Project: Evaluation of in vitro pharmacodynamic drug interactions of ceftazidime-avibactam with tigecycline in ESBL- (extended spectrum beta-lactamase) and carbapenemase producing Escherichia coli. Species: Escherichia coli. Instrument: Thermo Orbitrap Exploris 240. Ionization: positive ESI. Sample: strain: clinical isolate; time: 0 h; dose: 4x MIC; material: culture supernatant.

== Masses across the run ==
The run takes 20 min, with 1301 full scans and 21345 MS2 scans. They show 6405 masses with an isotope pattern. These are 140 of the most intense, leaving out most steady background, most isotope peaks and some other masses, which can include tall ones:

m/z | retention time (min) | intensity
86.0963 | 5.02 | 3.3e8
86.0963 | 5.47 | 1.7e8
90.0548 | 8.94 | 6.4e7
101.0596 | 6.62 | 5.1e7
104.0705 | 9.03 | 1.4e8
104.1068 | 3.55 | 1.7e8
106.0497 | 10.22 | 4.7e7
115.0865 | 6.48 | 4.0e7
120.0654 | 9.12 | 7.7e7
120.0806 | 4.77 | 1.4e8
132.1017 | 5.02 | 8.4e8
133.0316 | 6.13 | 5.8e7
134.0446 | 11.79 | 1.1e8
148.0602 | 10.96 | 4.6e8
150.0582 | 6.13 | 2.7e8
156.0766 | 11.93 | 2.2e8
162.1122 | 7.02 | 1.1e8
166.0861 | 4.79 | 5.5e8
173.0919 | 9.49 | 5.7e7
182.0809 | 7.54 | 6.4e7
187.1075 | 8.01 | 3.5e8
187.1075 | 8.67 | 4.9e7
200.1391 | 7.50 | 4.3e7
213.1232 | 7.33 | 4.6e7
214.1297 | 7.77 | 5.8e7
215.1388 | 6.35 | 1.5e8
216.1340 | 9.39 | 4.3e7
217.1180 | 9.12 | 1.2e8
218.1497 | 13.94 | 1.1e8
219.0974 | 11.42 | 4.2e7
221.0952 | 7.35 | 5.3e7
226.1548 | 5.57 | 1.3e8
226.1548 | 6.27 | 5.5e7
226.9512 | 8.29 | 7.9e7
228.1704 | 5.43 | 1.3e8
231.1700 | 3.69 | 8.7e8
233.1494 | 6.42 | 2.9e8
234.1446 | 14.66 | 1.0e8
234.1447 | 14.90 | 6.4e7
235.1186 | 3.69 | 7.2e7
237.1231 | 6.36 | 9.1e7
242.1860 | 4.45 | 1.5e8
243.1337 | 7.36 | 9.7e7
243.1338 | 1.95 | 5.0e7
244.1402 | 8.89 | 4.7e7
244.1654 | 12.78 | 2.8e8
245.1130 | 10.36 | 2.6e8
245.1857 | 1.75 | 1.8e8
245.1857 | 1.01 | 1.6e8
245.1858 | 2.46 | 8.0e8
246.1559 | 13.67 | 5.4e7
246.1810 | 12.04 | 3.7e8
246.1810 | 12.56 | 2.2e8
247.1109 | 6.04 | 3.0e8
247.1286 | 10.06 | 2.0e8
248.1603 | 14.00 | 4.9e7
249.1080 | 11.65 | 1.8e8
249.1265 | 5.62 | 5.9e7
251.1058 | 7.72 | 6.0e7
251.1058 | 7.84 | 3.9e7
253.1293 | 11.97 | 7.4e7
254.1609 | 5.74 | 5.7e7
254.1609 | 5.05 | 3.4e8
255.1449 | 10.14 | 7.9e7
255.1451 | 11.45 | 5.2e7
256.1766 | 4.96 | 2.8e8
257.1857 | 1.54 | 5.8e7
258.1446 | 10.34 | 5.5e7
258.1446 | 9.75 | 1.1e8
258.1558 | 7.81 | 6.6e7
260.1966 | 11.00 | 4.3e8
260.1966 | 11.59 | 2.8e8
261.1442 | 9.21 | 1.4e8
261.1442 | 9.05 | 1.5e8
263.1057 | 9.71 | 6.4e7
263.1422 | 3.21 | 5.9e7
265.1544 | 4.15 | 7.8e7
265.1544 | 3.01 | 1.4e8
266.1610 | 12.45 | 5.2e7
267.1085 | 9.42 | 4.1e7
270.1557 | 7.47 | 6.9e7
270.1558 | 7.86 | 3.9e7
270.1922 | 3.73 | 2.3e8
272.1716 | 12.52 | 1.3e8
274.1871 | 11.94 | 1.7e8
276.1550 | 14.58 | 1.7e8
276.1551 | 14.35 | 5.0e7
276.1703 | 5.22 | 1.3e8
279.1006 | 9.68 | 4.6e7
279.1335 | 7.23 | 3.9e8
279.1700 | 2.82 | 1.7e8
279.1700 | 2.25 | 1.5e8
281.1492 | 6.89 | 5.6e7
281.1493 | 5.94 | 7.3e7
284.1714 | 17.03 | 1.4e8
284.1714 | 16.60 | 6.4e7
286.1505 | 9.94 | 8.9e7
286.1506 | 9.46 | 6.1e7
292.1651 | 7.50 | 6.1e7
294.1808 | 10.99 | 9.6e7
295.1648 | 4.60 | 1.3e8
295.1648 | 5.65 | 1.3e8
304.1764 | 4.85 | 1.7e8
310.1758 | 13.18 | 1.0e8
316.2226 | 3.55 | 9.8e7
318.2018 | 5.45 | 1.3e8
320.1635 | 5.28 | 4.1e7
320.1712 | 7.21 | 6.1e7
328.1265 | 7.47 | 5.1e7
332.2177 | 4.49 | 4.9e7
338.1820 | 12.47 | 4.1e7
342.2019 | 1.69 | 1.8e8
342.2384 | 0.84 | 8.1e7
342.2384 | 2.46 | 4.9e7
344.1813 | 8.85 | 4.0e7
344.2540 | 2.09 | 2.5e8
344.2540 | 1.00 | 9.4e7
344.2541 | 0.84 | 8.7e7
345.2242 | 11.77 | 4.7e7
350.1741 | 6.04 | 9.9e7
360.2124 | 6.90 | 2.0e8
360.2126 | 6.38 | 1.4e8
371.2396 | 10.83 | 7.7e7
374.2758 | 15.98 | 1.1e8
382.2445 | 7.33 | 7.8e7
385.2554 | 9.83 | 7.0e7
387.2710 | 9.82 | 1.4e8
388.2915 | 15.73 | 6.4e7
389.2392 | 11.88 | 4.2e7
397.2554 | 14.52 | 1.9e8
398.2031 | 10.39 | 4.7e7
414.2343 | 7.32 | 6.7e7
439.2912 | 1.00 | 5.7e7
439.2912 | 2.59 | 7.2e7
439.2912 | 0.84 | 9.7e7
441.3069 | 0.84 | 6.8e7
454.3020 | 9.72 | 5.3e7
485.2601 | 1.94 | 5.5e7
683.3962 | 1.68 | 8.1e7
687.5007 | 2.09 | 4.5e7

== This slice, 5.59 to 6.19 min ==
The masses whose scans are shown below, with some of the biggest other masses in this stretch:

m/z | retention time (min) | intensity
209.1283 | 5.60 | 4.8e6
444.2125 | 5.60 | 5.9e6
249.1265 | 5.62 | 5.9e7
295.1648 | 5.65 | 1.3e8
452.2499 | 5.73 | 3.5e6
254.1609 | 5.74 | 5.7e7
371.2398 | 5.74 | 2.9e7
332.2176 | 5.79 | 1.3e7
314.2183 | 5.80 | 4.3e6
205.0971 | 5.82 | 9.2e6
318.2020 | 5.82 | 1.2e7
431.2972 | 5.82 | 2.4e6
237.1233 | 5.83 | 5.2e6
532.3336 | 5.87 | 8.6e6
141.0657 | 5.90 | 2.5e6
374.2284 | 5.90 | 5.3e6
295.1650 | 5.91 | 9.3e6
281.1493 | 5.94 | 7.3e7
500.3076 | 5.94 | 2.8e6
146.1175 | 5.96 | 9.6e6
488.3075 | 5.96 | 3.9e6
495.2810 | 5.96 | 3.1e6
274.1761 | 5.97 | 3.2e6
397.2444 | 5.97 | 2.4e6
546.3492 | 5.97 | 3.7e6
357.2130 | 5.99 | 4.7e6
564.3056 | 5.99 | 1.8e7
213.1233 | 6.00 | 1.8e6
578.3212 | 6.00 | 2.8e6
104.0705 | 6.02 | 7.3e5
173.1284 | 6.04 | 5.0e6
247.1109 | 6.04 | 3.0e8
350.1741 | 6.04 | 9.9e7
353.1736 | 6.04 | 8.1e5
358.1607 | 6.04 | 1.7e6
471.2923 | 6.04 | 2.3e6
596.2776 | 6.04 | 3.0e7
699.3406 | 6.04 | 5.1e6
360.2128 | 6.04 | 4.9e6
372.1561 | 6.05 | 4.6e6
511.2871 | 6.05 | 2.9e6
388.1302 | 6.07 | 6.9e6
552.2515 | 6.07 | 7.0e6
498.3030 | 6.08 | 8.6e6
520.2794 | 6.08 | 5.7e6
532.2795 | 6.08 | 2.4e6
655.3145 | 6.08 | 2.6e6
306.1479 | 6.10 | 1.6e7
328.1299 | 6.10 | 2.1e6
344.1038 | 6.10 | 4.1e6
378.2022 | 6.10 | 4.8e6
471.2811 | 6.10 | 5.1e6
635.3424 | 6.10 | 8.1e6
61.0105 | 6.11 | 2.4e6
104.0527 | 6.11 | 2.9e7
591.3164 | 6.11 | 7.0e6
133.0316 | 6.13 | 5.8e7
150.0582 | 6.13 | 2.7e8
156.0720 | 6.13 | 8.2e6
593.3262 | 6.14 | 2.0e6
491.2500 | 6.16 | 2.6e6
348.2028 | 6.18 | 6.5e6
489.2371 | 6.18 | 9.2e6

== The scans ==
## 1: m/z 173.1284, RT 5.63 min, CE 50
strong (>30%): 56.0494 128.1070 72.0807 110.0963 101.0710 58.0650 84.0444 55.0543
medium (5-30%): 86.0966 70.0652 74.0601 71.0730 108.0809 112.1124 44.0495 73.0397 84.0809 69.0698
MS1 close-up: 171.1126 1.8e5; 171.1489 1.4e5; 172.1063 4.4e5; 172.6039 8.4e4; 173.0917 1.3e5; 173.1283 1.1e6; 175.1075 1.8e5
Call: C8H17N2O2+; most likely C8H16N2O2 as [M+H]+. No structure assigned. (p = 0.85).
Peak formulas, by exact mass:
- 128.1070 C7H14NO+ loss of CH3NO
- 112.1124 C7H14N+ loss of CH3NO2
- 110.0963 C7H12N+ loss of CH5NO2
- 108.0809 C7H10N+
- 101.0710 C4H9N2O+ loss of C4H8O
- 86.0966 C5H12N+ loss of C3H5NO2
- 84.0809 C5H10N+ loss of C3H7NO2
- 84.0444 C4H6NO+ loss of C4H11NO
- 74.0601 C3H8NO+ loss of C5H9NO
- 73.0397 C2H5N2O+
- 72.0807 C4H10N+
- 70.0652 C4H8N+
- 69.0698 C5H9+
- 58.0650 C3H8N+
- 56.0494 C3H6N+
- 55.0543 C4H7+
- 44.0495 C2H6N+

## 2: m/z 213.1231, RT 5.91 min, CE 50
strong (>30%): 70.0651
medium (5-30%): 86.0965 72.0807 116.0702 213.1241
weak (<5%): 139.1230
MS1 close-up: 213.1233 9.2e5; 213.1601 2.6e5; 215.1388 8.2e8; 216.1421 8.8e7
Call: Composition C10H17N2O3+; not identified further. (p = 1.00). Class: Carboxylic acids and derivatives.
Peak formulas, by exact mass:
- 213.1241 C10H17N2O3+ (precursor)
- 139.1230 C8H15N2+ loss of C2H2O3
- 116.0702 C5H10NO2+ loss of C5H7NO
- 86.0965 C5H12N+
- 72.0807 C4H10N+
- 70.0651 C4H8N+

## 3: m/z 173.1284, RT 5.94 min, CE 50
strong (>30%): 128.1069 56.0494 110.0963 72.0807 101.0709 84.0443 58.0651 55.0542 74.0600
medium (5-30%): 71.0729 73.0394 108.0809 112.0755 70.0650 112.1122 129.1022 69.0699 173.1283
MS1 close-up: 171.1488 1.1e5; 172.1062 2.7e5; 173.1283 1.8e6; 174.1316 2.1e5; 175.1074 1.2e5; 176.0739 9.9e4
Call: Composition C8H17N2O2+; not identified further. (p = 0.99).
Peak formulas, by exact mass:
- 173.1283 C8H17N2O2+ (precursor)
- 129.1022 C6H13N2O+ loss of C2H4O
- 128.1069 C7H14NO+ loss of CH3NO
- 112.1122 C7H14N+ loss of CH3NO2
- 112.0755 C6H10NO+ loss of C2H7NO
- 110.0963 C7H12N+ loss of CH5NO2
- 108.0809 C7H10N+
- 101.0709 C4H9N2O+ loss of C4H8O
- 84.0443 C4H6NO+ loss of C4H11NO
- 74.0600 C3H8NO+ loss of C5H9NO
- 73.0394 C2H5N2O+
- 72.0807 C4H10N+
- 70.0650 C4H8N+
- 69.0699 C5H9+
- 58.0651 C3H8N+
- 56.0494 C3H6N+
- 55.0542 C4H7+

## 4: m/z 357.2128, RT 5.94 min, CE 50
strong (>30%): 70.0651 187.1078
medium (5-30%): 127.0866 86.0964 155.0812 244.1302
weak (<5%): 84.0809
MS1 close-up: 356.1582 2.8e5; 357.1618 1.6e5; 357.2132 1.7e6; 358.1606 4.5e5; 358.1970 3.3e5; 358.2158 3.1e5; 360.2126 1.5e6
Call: C16H29N4O5+; most likely C16H28N4O5 as [M+H]+. No structure assigned. (p = 1.00). Class: Polypeptides.
Possible structures for C16H28N4O5 [M+H]+ (probability):
- CCC(C)C(N)C(=O)NCC(=O)N1CCCC1C(=O)NC(C)C(=O)O (in silico), p=0.20
- none of these, p=0.80
Peak formulas, by exact mass:
- 187.1078 C8H15N2O3+
- 155.0812 C7H11N2O2+
- 127.0866 C6H11N2O+
- 86.0964 C5H12N+
- 70.0651 C4H8N+

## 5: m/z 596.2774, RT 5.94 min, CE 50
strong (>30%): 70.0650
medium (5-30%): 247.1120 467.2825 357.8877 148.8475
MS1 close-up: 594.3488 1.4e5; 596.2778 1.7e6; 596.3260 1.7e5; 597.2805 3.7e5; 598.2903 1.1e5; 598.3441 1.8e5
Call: By mass alone: 70.0650 C4H8N+. Commonly read as 70.0650 (proline immonium), though other structures fit.

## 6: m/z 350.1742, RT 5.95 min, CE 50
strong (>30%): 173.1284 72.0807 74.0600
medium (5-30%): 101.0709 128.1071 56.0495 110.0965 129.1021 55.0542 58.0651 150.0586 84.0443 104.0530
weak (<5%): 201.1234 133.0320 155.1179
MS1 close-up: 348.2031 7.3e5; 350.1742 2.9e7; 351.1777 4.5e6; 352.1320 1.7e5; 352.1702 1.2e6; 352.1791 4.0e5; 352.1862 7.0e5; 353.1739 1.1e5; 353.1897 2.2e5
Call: [M+H]+ of C14H27N3O5S; a weak lead is Thr-Val-Met, CSCCC(NC(=O)C(NC(=O)C(N)C(C)O)C(C)C)C(=O)O or something close to it. (p = 0.68).
Peak formulas, by exact mass:
- 201.1234 C9H17N2O3+
- 173.1284 C8H17N2O2+
- 150.0586 C5H12NO2S+
- 129.1021 C6H13N2O+
- 128.1071 C7H14NO+
- 110.0965 C7H12N+
- 104.0530 C4H10NS+
- 101.0709 C4H9N2O+
- 84.0443 C4H6NO+
- 74.0600 C3H8NO+
- 72.0807 C4H10N+
- 58.0651 C3H8N+
- 56.0495 C3H6N+
- 55.0542 C4H7+

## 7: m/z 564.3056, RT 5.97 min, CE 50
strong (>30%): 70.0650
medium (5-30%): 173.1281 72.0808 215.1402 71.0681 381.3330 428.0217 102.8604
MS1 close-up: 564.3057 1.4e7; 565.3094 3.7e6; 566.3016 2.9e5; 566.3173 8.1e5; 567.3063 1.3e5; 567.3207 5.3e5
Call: By mass alone: 173.1281 C8H17N2O2+, 72.0808 C4H10N+, 70.0650 C4H8N+. Commonly read as 70.0650 (proline immonium), though other structures fit.

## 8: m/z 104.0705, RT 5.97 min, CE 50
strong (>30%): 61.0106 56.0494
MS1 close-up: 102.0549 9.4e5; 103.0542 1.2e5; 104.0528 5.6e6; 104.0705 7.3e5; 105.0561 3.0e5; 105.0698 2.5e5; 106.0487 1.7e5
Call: Composition C4H10NO2+; not identified further. This scan alone may not settle the call. Much of the strong signal is not assigned to this ion. The spectrum may be mixed.

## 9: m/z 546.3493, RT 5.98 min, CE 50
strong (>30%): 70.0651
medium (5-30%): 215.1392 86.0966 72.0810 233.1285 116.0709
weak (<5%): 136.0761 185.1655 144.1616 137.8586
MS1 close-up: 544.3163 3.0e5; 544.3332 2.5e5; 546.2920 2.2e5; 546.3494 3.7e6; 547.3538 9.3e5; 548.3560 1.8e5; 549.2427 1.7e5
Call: By mass alone: 116.0709 C5H10NO2+, 86.0966 C5H12N+, 72.0810 C4H10N+, 70.0651 C4H8N+. Commonly read as 70.0651 (proline immonium), though other structures fit.

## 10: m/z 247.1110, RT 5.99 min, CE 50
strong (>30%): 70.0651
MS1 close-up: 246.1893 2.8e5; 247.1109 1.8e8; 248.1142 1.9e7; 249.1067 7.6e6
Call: [M+H]+ of C10H18N2O3S; a weak lead is Methionylproline, CSCCC(N)C(=O)N1CCCC1C(=O)O or something close to it. (p = 0.68). Class: Carboxylic acids and derivatives. This scan alone may not settle the call.
Peak formulas, by exact mass:
- 70.0651 C4H8N+

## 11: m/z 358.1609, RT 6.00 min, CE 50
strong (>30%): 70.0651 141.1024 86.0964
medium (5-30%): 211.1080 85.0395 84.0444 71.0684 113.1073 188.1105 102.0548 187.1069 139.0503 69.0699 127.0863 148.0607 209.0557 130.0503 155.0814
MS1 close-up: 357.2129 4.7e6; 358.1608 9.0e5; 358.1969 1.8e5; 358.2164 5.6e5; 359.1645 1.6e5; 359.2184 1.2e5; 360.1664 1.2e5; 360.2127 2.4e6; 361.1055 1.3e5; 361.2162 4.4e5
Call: Ion formula probably C15H24N3O7+. (p = 0.73).
Peak formulas, by exact mass:
- 211.1080 C10H15N2O3+
- 209.0557 C9H9N2O4+
- 187.1069 C8H15N2O3+
- 155.0814 C7H11N2O2+
- 148.0607 C5H10NO4+
- 141.1024 C7H13N2O+
- 139.0503 C6H7N2O2+
- 130.0503 C5H8NO3+
- 127.0863 C6H11N2O+
- 113.1073 C6H13N2+
- 102.0548 C4H8NO2+
- 86.0964 C5H12N+
- 85.0395 C3H5N2O+
- 84.0444 C4H6NO+
- 70.0651 C4H8N+
- 69.0699 C5H9+

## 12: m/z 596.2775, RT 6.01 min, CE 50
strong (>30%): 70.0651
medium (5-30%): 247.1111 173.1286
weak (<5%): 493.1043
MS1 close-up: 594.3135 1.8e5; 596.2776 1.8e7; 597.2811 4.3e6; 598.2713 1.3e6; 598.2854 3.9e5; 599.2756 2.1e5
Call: Ranked ion formulas (unconfirmed): C23H42N5O13+, score 0.17. By mass alone: 173.1286 C8H17N2O2+, 70.0651 C4H8N+. Commonly read as 70.0651 (proline immonium), though other structures fit.

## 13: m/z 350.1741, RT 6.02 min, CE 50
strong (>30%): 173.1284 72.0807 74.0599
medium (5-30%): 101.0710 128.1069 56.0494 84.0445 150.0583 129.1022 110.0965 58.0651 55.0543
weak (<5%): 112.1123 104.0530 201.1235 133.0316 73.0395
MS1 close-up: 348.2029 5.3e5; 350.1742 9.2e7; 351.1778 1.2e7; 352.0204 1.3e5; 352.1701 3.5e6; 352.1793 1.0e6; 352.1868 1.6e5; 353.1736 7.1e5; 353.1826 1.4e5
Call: [M+H]+ of C14H27N3O5S; a weak lead is Thr-Val-Met, CSCCC(NC(=O)C(NC(=O)C(N)C(C)O)C(C)C)C(=O)O or something close to it. (p = 0.68). Class: Carboxylic acids and derivatives.
Peak formulas, by exact mass:
- 173.1284 C8H17N2O2+
- 150.0583 C5H12NO2S+
- 129.1022 C6H13N2O+
- 128.1069 C7H14NO+
- 112.1123 C7H14N+
- 110.0965 C7H12N+
- 101.0710 C4H9N2O+
- 84.0445 C4H6NO+
- 74.0599 C3H8NO+
- 72.0807 C4H10N+
- 58.0651 C3H8N+
- 56.0494 C3H6N+
- 55.0543 C4H7+

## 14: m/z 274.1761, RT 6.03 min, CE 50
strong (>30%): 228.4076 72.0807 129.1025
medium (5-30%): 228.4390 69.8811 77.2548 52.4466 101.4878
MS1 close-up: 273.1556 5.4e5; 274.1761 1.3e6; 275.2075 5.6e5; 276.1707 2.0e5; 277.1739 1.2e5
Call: Ion formula probably C12H24N3O4+. Much of the strong signal is not assigned to this ion.

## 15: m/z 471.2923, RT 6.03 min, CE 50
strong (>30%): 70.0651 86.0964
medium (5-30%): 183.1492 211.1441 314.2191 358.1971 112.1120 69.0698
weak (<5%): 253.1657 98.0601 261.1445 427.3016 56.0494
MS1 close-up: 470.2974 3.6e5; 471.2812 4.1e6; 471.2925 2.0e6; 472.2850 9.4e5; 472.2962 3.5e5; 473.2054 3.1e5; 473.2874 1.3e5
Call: Ion formula probably C21H39N6O6+. (p = 0.53) The spectrum may be mixed.
Peak formulas, by exact mass:
- 358.1971 C16H28N3O6+
- 314.2191 C14H28N5O3+
- 253.1657 C12H21N4O2+
- 211.1441 C11H19N2O2+
- 183.1492 C10H19N2O+
- 112.1120 C7H14N+
- 86.0964 C5H12N+
- 70.0651 C4H8N+
- 69.0698 C5H9+

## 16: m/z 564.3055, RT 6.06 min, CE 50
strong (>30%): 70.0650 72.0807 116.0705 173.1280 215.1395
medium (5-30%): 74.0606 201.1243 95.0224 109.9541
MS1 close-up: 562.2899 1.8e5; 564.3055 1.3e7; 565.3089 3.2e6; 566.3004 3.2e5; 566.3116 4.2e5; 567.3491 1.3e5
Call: By mass alone: 173.1280 C8H17N2O2+, 116.0705 C5H10NO2+, 72.0807 C4H10N+, 70.0650 C4H8N+. Commonly read as 70.0650 (proline immonium), though other structures fit.

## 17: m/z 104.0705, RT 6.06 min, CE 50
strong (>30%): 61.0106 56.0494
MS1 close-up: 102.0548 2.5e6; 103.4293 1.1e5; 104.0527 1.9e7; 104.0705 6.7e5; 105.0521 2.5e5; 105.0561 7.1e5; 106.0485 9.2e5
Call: C4H10NO2+; most likely C4H9NO2 as [M+H]+. No structure assigned. Much of the strong signal is not assigned to this ion. The spectrum may be mixed.

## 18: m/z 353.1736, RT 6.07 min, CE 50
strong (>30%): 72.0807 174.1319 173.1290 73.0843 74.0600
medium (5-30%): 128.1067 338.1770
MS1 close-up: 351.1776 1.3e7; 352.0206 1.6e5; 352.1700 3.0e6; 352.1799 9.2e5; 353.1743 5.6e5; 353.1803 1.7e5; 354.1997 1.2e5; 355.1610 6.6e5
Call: By mass alone: 128.1067 C7H14NO+, 74.0600 C3H8NO+, 72.0807 C4H10N+.

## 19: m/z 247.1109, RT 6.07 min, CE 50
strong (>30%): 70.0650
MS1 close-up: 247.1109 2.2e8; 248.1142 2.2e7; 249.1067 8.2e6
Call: [M+H]+ of C10H18N2O3S; a weak lead is Methionylproline, CSCCC(N)C(=O)N1CCCC1C(=O)O or something close to it. (p = 0.68). Class: Carboxylic acids and derivatives. This scan alone may not settle the call.
Peak formulas, by exact mass:
- 70.0650 C4H8N+

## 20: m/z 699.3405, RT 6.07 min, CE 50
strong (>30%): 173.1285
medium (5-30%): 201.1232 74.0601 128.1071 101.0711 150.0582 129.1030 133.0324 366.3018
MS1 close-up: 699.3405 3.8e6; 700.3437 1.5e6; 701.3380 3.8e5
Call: Appears at about the same time as scan 6, and the two masses fit one molecule, C14H27N3O5S, as [M+H]+ there and [2M+H]+ here. The ion is then C28H55N6O10S2+.
Peak formulas, by exact mass:
- 201.1232 C9H17N2O3+
- 173.1285 C8H17N2O2+
- 150.0582 C5H12NO2S+
- 133.0324 C5H9O2S+
- 129.1030 C6H13N2O+
- 128.1071 C7H14NO+
- 101.0711 C4H9N2O+
- 74.0601 C3H8NO+

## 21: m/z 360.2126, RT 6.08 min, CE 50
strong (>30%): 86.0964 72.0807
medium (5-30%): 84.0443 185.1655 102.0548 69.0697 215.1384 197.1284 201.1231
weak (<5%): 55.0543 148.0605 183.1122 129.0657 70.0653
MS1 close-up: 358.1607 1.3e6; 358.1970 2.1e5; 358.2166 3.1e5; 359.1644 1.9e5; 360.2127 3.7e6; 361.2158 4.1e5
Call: [M+H]+ of C16H29N3O6; a weak lead is Ile-Val-Glu, CCC(C)C(N)C(=O)NC(C(=O)NC(CCC(=O)O)C(=O)O)C(C)C or something close to it. (p = 0.52). Class: Polypeptides.
Possible structures for C16H29N3O6 [M+H]+ (probability):
- Ile-Val-Glu, CCC(C)C(N)C(=O)NC(C(=O)NC(CCC(=O)O)C(=O)O)C(C)C, p=0.41
- Leu-Val-Glu, CC(C)CC(N)C(=O)NC(C(=O)NC(CCC(=O)O)C(=O)O)C(C)C, p=0.06
- Val-Ile-Glu, CCC(C)C(NC(=O)C(N)C(C)C)C(=O)NC(CCC(=O)O)C(=O)O, p=0.04
- none of these, p=0.49
Peak formulas, by exact mass:
- 215.1384 C10H19N2O3+
- 201.1231 C9H17N2O3+
- 197.1284 C10H17N2O2+
- 185.1655 C10H21N2O+
- 183.1122 C9H15N2O2+
- 148.0605 C5H10NO4+
- 102.0548 C4H8NO2+
- 86.0964 C5H12N+
- 84.0443 C4H6NO+
- 72.0807 C4H10N+
- 69.0697 C5H9+
- 55.0543 C4H7+

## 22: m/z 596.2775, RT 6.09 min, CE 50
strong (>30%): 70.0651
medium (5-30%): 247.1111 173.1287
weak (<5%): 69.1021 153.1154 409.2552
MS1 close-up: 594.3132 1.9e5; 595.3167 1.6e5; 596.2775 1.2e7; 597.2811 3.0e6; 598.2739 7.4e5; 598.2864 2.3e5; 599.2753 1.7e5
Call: By mass alone: 173.1287 C8H17N2O2+, 70.0651 C4H8N+. Commonly read as 70.0651 (proline immonium), though other structures fit.

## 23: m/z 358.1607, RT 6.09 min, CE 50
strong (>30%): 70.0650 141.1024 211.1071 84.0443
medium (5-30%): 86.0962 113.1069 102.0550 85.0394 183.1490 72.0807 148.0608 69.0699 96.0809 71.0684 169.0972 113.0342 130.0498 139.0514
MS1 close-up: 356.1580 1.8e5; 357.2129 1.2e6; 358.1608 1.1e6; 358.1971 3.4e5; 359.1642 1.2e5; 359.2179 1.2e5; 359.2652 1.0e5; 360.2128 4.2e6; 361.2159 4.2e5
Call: Ion formula probably C15H24N3O7+. (p = 0.73).
Peak formulas, by exact mass:
- 211.1071 C10H15N2O3+
- 183.1490 C10H19N2O+
- 169.0972 C8H13N2O2+
- 148.0608 C5H10NO4+
- 141.1024 C7H13N2O+
- 130.0498 C5H8NO3+
- 113.1069 C6H13N2+
- 113.0342 C4H5N2O2+
- 102.0550 C4H8NO2+
- 96.0809 C6H10N+
- 86.0962 C5H12N+
- 85.0394 C3H5N2O+
- 84.0443 C4H6NO+
- 72.0807 C4H10N+
- 70.0650 C4H8N+
- 69.0699 C5H9+

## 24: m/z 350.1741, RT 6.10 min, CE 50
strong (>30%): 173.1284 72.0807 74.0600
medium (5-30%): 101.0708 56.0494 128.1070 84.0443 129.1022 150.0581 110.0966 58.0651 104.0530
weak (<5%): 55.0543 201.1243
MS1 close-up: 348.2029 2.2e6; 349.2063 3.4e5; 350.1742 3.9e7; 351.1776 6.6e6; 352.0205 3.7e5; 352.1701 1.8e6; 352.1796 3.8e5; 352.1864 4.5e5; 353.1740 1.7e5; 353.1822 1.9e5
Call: [M+H]+ of C14H27N3O5S; a weak lead is Thr-Val-Met, CSCCC(NC(=O)C(NC(=O)C(N)C(C)O)C(C)C)C(=O)O or something close to it. (p = 0.68). Class: Carboxylic acids and derivatives.
Peak formulas, by exact mass:
- 173.1284 C8H17N2O2+
- 150.0581 C5H12NO2S+
- 129.1022 C6H13N2O+
- 128.1070 C7H14NO+
- 110.0966 C7H12N+
- 104.0530 C4H10NS+
- 101.0708 C4H9N2O+
- 84.0443 C4H6NO+
- 74.0600 C3H8NO+
- 72.0807 C4H10N+
- 58.0651 C3H8N+
- 56.0494 C3H6N+
- 55.0543 C4H7+

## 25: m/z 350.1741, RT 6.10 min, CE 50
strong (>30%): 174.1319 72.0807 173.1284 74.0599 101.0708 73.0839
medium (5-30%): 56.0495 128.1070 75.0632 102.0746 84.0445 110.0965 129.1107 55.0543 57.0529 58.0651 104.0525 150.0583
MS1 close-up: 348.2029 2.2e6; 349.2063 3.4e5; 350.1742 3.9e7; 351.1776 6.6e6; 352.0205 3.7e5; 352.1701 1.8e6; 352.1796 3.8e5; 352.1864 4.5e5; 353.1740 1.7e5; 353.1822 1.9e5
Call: [M+H]+ of C14H27N3O5S; a weak lead is Thr-Val-Met, CSCCC(NC(=O)C(NC(=O)C(N)C(C)O)C(C)C)C(=O)O or something close to it. (p = 0.63). Class: Carboxylic acids and derivatives.
Peak formulas, by exact mass:
- 174.1319 C9H20NS+
- 173.1284 C8H17N2O2+
- 150.0583 C5H12NO2S+
- 128.1070 C7H14NO+
- 110.0965 C7H12N+
- 104.0525 C4H10NS+
- 101.0708 C4H9N2O+
- 84.0445 C4H6NO+
- 74.0599 C3H8NO+
- 72.0807 C4H10N+
- 58.0651 C3H8N+
- 56.0495 C3H6N+
- 55.0543 C4H7+

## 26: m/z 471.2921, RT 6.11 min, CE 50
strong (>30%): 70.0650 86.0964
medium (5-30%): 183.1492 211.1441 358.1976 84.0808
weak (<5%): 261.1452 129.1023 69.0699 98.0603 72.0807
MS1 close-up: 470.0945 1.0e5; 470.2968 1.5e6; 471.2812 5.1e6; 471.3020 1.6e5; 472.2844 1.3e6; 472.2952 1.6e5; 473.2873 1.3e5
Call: Ion formula probably C21H39N6O6+. (p = 0.53) The spectrum may be mixed.
Peak formulas, by exact mass:
- 358.1976 C16H28N3O6+
- 261.1452 C11H21N2O5+
- 211.1441 C11H19N2O2+
- 183.1492 C10H19N2O+
- 129.1023 C6H13N2O+
- 86.0964 C5H12N+
- 84.0808 C5H10N+
- 70.0650 C4H8N+

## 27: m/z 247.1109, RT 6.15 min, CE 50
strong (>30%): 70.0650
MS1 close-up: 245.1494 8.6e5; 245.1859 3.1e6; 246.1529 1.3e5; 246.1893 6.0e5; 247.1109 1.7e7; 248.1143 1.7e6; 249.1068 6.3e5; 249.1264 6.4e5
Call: C10H19N2O3S+; most likely C10H18N2O3S as [M+H]+. No structure assigned. (p = 0.75). Class: Carboxylic acids and derivatives.
Peak formulas, by exact mass:
- 70.0650 C4H8N+

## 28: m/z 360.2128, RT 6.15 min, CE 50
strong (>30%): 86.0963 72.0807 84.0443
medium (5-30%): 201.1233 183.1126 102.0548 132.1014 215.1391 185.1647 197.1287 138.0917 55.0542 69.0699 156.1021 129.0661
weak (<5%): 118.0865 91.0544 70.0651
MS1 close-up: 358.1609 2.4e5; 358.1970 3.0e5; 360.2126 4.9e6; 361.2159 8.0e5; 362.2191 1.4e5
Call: [M+H]+ of C16H29N3O6; a weak lead is Glu-Val-Leu, CC(C)CC(NC(=O)C(NC(=O)C(N)CCC(=O)O)C(C)C)C(=O)O or something close to it. (p = 0.52). Class: Polypeptides.
Peak formulas, by exact mass:
- 215.1391 C10H19N2O3+
- 201.1233 C9H17N2O3+
- 197.1287 C10H17N2O2+
- 185.1647 C10H21N2O+
- 183.1126 C9H15N2O2+
- 156.1021 C8H14NO2+
- 138.0917 C8H12NO+
- 132.1014 C6H14NO2+
- 129.0661 C5H9N2O2+
- 118.0865 C5H12NO2+
- 102.0548 C4H8NO2+
- 86.0963 C5H12N+
- 84.0443 C4H6NO+
- 72.0807 C4H10N+
- 69.0699 C5H9+
- 55.0542 C4H7+

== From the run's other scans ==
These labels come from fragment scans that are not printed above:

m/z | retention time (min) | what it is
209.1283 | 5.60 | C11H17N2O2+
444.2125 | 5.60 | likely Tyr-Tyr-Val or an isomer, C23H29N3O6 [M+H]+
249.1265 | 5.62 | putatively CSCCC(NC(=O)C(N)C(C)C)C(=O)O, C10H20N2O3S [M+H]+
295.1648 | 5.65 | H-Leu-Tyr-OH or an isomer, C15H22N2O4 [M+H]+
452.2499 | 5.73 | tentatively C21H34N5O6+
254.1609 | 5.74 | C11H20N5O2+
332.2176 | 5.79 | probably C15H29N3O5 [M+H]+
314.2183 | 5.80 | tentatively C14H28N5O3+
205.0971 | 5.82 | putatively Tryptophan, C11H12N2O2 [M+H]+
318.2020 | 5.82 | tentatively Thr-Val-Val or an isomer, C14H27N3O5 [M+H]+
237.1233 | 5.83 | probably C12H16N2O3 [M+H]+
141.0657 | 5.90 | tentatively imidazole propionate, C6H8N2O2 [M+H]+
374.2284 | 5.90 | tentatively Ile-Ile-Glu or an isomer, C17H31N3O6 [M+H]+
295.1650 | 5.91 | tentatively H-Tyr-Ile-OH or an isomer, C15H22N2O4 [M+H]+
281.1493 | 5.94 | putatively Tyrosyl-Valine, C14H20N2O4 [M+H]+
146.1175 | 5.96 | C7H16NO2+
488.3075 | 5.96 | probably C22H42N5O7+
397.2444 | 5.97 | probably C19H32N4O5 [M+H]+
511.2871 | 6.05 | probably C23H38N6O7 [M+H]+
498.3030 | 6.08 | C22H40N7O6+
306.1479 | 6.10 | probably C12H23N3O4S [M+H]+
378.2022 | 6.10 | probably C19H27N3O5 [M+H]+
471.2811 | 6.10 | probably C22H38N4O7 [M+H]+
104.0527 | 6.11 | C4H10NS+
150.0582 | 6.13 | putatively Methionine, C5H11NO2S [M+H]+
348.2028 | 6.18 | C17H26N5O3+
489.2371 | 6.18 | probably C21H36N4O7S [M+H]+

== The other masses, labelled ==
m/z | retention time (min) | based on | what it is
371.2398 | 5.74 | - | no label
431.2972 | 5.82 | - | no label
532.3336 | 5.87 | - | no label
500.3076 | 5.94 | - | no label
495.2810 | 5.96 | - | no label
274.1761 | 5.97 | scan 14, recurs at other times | tentatively C12H24N3O4+ (the spectrum may be mixed) (perhaps background, or a peak's tail)
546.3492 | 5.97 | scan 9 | no label
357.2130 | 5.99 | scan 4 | probably C16H28N4O5 [M+H]+
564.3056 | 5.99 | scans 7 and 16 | no label
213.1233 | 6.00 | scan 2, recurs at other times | C10H17N2O3+ (perhaps background, or a peak's tail)
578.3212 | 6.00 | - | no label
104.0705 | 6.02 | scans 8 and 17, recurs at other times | probably C4H9NO2 [M+H]+ (the spectrum may be mixed) (perhaps background, or a peak's tail)
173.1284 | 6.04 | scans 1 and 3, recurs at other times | probably C8H16N2O2 [M+H]+ (perhaps background, or a peak's tail)
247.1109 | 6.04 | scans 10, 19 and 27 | tentatively Methionylproline or an isomer, C10H18N2O3S [M+H]+
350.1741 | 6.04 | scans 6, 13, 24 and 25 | tentatively Thr-Val-Met or an isomer, C14H27N3O5S [M+H]+
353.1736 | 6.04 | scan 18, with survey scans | probably an isotope peak of 350.1741
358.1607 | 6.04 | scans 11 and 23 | tentatively C15H24N3O7+
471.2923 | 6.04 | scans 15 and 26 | tentatively C21H39N6O6+ (the spectrum may be mixed)
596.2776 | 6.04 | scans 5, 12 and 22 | no label
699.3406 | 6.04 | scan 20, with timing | probably [2M+H]+ of the molecule that gives 350.1741 (tentatively Thr-Val-Met or an isomer)
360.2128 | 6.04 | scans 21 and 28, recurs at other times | tentatively Ile-Val-Glu or an isomer, C16H29N3O6 [M+H]+ (perhaps background, or a peak's tail)
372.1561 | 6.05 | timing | probably [M+Na]+ of the molecule that gives 350.1741 (tentatively Thr-Val-Met or an isomer)
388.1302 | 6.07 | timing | probably [M+K]+ of the molecule that gives 350.1741 (tentatively Thr-Val-Met or an isomer)
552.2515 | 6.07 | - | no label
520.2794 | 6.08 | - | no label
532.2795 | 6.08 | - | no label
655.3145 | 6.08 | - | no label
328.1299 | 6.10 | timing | probably [M+Na]+ of the molecule that gives 306.1479 (C12H23N3O4S)
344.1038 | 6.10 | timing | probably [M+K]+ of the molecule that gives 306.1479 (C12H23N3O4S)
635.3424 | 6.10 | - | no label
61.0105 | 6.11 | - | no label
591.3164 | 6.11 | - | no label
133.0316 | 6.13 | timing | probably [M+H-NH3]+ of the molecule that gives 150.0582 (putatively Methionine)
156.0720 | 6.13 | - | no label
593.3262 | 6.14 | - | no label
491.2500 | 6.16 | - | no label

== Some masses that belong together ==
- At 6.04 min, 4 masses probably come from one molecule, tentatively Thr-Val-Met or an isomer (C14H27N3O5S): 350.1741 [M+H]+, 372.1561 [M+Na]+, 388.1302 [M+K]+ and 699.3406 [2M+H]+.
- At 6.10 min, 3 masses probably come from one molecule, C12H23N3O4S: 306.1479 [M+H]+, 328.1299 [M+Na]+ and 344.1038 [M+K]+.
- At 6.13 min, 2 masses probably come from one molecule, putatively Methionine (C5H11NO2S): 150.0582 [M+H]+ and 133.0316 [M+H-NH3]+.